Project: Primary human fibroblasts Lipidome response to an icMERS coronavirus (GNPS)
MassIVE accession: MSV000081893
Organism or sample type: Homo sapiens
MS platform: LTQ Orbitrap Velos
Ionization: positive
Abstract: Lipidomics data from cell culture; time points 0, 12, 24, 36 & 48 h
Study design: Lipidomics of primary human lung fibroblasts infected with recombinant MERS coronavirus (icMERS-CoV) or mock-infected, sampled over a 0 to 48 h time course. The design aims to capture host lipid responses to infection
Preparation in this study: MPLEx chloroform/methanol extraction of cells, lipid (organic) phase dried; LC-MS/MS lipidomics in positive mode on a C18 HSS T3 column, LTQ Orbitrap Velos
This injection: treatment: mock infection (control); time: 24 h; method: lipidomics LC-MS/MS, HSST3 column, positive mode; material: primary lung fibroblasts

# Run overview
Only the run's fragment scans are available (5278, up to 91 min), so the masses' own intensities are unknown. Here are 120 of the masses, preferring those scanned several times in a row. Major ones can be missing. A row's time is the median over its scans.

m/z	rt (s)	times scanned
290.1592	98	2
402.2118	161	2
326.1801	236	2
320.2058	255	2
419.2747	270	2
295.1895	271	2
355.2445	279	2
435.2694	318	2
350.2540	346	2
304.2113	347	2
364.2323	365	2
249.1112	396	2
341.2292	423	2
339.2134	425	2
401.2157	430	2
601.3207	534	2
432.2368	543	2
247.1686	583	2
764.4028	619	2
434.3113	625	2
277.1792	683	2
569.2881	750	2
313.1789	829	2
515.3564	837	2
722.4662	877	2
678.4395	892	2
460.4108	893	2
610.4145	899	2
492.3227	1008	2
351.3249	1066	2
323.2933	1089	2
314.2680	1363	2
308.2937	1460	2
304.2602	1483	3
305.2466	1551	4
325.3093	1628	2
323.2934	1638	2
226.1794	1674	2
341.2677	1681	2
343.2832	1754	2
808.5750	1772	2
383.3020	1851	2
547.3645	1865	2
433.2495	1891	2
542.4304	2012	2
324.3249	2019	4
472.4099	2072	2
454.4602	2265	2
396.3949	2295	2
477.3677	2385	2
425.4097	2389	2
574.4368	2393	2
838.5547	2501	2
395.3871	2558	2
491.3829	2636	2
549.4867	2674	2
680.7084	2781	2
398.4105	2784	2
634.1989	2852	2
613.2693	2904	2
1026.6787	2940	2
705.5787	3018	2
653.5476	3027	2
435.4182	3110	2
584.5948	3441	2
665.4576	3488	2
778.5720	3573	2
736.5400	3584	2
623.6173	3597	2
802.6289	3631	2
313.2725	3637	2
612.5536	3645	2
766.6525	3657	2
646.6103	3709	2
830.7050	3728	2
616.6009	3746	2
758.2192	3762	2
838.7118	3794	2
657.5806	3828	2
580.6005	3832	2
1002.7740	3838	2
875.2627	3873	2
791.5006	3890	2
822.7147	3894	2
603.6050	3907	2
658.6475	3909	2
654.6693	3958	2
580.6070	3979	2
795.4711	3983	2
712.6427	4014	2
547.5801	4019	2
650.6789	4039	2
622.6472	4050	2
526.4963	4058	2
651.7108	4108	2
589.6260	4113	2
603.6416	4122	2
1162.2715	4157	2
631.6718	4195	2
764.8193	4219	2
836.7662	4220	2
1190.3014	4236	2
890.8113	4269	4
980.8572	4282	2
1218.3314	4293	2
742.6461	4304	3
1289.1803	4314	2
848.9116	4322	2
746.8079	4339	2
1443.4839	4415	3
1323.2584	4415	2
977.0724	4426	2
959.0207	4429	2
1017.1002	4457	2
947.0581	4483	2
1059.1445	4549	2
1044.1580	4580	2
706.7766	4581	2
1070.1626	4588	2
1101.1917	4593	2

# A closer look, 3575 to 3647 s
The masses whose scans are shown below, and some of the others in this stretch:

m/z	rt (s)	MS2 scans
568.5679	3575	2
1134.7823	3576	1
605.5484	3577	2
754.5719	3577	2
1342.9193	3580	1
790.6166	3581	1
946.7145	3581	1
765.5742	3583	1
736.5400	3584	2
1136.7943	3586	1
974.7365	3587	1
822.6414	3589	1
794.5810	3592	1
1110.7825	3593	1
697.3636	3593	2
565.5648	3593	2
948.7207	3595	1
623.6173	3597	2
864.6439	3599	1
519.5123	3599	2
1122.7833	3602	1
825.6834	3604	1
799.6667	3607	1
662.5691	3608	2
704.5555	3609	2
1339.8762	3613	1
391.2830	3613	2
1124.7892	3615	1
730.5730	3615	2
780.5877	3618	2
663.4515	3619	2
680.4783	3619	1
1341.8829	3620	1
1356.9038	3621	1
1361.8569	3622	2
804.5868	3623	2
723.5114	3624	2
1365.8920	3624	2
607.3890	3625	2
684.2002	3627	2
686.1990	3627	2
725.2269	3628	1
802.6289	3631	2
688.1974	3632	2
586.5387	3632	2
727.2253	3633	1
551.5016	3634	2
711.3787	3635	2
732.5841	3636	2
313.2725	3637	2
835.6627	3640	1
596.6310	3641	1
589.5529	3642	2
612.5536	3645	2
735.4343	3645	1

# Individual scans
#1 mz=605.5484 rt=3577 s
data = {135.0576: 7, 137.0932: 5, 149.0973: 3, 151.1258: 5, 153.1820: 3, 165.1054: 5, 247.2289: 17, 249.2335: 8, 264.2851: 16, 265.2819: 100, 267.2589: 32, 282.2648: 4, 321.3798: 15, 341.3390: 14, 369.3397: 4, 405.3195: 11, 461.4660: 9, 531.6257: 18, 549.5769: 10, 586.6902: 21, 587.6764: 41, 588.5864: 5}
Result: The ion is C39H73O4+. A better scan would help confirm this.

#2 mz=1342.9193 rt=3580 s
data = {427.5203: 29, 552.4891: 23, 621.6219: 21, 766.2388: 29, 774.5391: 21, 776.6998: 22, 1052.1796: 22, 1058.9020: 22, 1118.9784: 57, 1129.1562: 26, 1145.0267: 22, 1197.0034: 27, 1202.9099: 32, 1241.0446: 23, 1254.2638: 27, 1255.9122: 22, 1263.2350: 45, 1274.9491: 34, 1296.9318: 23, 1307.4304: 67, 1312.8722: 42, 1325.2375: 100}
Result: Ion formula probably C84H130NO8P2+. Another ion of the same compound would help confirm this. Much of the strong signal is not assigned to this ion.

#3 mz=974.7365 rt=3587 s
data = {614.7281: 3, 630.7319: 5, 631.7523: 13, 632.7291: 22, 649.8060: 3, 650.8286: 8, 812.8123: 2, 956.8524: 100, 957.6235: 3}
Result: Ion formula probably C54H102NO13+. The selected precursor is its M+2 isotope peak.

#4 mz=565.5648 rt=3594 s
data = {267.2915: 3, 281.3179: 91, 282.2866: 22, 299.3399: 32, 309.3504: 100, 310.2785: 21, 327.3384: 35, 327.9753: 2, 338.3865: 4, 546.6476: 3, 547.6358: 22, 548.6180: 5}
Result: The ion is C36H73N2O2+. A better scan would help confirm this.

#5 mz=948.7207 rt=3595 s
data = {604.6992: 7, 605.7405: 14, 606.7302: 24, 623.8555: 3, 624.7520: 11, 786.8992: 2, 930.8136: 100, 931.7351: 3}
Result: Ion formula probably C52H100NO13+. The selected precursor is its M+2 isotope peak.

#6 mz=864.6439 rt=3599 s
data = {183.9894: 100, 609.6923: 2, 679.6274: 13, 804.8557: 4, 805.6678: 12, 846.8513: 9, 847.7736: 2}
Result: Ion formula probably C50H91NO8P+.

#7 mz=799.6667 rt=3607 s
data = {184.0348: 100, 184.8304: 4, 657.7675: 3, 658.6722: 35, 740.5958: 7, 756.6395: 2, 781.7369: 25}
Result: The ion is C46H92N2O6P+. A better scan would help confirm this.

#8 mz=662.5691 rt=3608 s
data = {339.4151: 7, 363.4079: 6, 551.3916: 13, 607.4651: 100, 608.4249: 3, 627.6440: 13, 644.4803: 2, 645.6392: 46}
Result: The ion is C41H76NO5+. A better scan would help confirm this. Much of the strong signal is not assigned to this ion.

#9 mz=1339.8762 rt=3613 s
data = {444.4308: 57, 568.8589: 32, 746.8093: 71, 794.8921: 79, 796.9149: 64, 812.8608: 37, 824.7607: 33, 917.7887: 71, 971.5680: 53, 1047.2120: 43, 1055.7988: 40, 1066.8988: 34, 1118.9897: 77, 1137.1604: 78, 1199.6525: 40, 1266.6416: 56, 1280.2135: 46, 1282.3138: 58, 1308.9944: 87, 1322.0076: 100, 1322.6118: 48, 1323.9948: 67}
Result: Ion formula probably C68H127N2O23+. Another ion of the same compound would help confirm this. Much of the strong signal is not assigned to this ion.

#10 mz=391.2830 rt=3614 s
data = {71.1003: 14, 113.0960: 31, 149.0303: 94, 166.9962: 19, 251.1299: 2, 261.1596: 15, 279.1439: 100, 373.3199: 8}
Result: Ion formula probably C24H39O4+. Much of the strong signal is not assigned to this ion.

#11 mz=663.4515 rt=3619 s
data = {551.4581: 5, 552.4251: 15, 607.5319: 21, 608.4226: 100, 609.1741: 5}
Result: The ion is C42H64O4P+. A better scan would help confirm this.

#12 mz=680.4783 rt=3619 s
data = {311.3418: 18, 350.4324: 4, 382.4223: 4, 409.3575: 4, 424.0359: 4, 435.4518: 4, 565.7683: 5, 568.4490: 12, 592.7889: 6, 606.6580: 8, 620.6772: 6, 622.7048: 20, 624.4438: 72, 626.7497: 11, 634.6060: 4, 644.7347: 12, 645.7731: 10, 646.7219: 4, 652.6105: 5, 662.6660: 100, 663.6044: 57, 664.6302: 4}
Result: Ion formula probably C42H67NO4P+. Another ion of the same compound would help confirm this. Much of the strong signal is not assigned to this ion.

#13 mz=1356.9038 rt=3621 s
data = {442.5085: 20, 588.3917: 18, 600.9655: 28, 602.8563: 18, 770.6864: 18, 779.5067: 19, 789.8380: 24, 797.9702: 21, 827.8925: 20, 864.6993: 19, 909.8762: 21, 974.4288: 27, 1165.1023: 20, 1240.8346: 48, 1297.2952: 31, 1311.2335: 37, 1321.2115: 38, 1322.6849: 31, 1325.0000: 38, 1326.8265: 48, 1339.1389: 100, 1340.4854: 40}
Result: Ion formula probably C68H130N3O23+. Another ion of the same compound would help confirm this. Much of the strong signal is not assigned to this ion.

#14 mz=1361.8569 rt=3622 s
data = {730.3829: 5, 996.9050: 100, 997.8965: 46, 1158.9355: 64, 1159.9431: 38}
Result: [M+Na]+ of C68H126N2O23; a weak lead is CCCCCCCCCCCCCC=CC(O)C(COC1OC(CO)C(OC2OC(CO)C(OC3OC(CO)C(O)C(O)C3NC(C)=O)C(OC3OC(CO)C(O)C(O)C3O)C2O)C(O)C1O)NC(=O)CCCCCCCCCCCCCCCCCCCCCCC or something close to it. A better scan would help confirm this.

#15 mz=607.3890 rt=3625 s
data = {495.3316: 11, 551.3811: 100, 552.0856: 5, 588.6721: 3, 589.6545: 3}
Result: Ion formula probably C38H56O4P+. A better scan would help confirm this. Much of the strong signal is not assigned to this ion.

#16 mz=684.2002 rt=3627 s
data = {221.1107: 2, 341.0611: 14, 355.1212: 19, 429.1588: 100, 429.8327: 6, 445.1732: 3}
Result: Reads as siloxane background ion. A better scan would help confirm this.

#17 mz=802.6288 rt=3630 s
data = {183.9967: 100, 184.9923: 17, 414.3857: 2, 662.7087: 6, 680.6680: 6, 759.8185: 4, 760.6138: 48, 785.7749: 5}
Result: Ion formula probably C45H89NO8P+. Much of the strong signal is not assigned to this ion.

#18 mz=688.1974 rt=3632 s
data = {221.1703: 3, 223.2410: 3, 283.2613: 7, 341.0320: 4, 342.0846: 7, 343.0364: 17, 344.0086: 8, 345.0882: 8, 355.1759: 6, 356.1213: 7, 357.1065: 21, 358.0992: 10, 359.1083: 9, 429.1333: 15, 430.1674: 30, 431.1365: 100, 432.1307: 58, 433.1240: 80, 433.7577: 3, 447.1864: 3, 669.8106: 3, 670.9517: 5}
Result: Candidate ion formulas, none certain: C29H39NO16P+ 0.16.

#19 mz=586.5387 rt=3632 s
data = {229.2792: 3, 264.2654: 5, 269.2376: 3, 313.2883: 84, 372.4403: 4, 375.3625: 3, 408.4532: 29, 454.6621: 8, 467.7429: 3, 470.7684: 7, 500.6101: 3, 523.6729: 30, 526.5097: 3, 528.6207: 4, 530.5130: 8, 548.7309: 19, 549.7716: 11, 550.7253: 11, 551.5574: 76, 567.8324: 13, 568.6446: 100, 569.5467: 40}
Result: Ion formula probably C35H72NO5+. Much of the strong signal is not assigned to this ion.

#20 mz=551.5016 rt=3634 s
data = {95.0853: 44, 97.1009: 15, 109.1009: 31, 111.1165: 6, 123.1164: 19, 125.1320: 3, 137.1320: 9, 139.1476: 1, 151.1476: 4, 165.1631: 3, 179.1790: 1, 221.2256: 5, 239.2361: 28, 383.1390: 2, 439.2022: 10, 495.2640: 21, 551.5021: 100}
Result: The ion is C35H67O4+. Class: Glycerolipids.
Peaks:
- 95.0853 C7H11+
- 97.1009 C7H13+
- 109.1009 C8H13+
- 111.1165 C8H15+
- 123.1164 C9H15+
- 125.1320 C9H17+
- 137.1320 C10H17+
- 151.1476 C11H19+
- 165.1631 C12H21+
- 221.2256 C16H29+
- 239.2361 C16H31O+
- 551.5021 C35H67O4+ precursor

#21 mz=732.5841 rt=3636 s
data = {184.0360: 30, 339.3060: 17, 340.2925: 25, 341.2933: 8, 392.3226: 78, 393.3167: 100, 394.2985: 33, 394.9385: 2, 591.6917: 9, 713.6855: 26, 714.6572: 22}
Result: Ion formula probably C41H83NO7P+. A better scan would help confirm this.
Peaks:
- 184.0360 C4H11NO5P+

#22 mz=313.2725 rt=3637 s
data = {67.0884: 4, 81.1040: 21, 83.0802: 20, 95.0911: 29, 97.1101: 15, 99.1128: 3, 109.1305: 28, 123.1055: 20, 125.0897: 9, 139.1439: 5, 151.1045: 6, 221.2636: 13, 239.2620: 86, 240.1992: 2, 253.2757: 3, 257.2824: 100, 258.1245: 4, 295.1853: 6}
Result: Ion formula probably C19H37O3+. Much of the strong signal is not assigned to this ion.

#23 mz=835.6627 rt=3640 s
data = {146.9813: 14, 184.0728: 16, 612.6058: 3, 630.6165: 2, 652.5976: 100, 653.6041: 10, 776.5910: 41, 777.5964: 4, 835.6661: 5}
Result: Likely formula C47H93N2O6P ([M+Na]+, ion C47H93N2NaO6P+). Class: Sphingolipids.
Peaks:
- 146.9813 C2H5NaO4P+
- 776.5910 C44H84NNaO6P+ loss of C3H9N
- 835.6661 C47H93N2NaO6P+ precursor

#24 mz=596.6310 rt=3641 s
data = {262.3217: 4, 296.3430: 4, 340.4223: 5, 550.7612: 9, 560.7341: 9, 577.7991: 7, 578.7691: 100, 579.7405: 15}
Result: The ion is C39H82NO2+. A better scan would help confirm this.

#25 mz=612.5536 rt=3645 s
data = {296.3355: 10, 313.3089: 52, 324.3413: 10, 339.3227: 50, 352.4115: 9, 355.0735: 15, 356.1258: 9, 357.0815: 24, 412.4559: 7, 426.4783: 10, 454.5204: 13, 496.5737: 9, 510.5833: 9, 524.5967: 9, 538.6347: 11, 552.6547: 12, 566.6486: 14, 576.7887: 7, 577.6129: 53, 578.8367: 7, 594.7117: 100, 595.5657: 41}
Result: Ion formula probably C37H74NO5+. Much of the strong signal is not assigned to this ion.

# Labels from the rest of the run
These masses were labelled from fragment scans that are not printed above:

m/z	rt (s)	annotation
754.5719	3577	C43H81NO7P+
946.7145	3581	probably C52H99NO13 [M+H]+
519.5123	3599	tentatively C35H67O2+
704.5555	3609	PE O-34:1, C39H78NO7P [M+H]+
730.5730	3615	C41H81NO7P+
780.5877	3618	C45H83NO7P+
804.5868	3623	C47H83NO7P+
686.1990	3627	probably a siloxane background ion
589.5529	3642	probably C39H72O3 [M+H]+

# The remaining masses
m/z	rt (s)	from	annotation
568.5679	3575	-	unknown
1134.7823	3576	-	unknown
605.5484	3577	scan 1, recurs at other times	probably C39H73O4+ (perhaps background, or a peak's tail)
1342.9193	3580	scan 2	tentatively C84H130NO8P2+ (the spectrum may be mixed)
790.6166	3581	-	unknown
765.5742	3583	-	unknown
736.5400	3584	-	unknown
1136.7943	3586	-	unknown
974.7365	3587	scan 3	perhaps an isotope peak of C54H102NO13+
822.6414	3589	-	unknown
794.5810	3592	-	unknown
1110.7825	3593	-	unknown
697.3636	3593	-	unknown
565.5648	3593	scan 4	probably C36H73N2O2+
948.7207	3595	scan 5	perhaps an isotope peak of C52H100NO13+
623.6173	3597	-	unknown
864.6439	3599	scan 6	tentatively C50H91NO8P+
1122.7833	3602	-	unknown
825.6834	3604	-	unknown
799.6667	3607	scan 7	probably C46H92N2O6P+
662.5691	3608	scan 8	probably C41H76NO5+ (the spectrum may be mixed)
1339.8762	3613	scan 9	tentatively C68H127N2O23+ (the spectrum may be mixed)
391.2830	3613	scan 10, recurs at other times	tentatively C24H39O4+ (the spectrum may be mixed) (perhaps background, or a peak's tail)
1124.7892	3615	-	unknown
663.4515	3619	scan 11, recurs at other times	probably C42H64O4P+ (perhaps background, or a peak's tail)
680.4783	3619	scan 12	tentatively C42H67NO4P+ (the spectrum may be mixed)
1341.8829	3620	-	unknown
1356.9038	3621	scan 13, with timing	probably [M+NH4]+ of the molecule that gives 1361.8569 (C68H126N2O23)
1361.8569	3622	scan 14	tentatively CCCCCCCCCCCCCC=CC(O)C(COC1OC(CO)C(OC2OC(CO)C(OC3OC(CO)C(O)C(O)C3NC(C)=O)C(OC3OC(CO)C(O)C(O)C3O)C2O)C(O)C1O)NC(=O)CCCCCCCCCCCCCCCCCCCCCCC or an isomer, C68H126N2O23 [M+Na]+
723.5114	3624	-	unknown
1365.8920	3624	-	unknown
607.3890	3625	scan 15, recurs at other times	tentatively C38H56O4P+ (the spectrum may be mixed) (perhaps background, or a peak's tail)
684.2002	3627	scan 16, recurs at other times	probably a siloxane background ion (perhaps background, or a peak's tail)
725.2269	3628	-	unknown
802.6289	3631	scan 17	tentatively C45H89NO8P+ (the spectrum may be mixed)
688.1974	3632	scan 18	unknown
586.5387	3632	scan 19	tentatively C35H72NO5+ (the spectrum may be mixed)
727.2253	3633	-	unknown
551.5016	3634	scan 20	C35H67O4+
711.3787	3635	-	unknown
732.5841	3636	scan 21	tentatively C41H83NO7P+
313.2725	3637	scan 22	tentatively C19H37O3+ (the spectrum may be mixed)
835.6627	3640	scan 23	probably C47H93N2O6P [M+Na]+
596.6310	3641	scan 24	probably C39H82NO2+
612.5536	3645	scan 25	tentatively C37H74NO5+ (the spectrum may be mixed)
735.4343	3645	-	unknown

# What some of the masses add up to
- At 3622 s, 2 masses probably come from one molecule, tentatively CCCCCCCCCCCCCC=CC(O)C(COC1OC(CO)C(OC2OC(CO)C(OC3OC(CO)C(O)C(O)C3NC(C)=O)C(OC3OC(CO)C(O)C(O)C3O)C2O)C(O)C1O)NC(=O)CCCCCCCCCCCCCCCCCCCCCCC or an isomer (C68H126N2O23): 1361.8569 [M+Na]+ and 1356.9038 [M+NH4]+.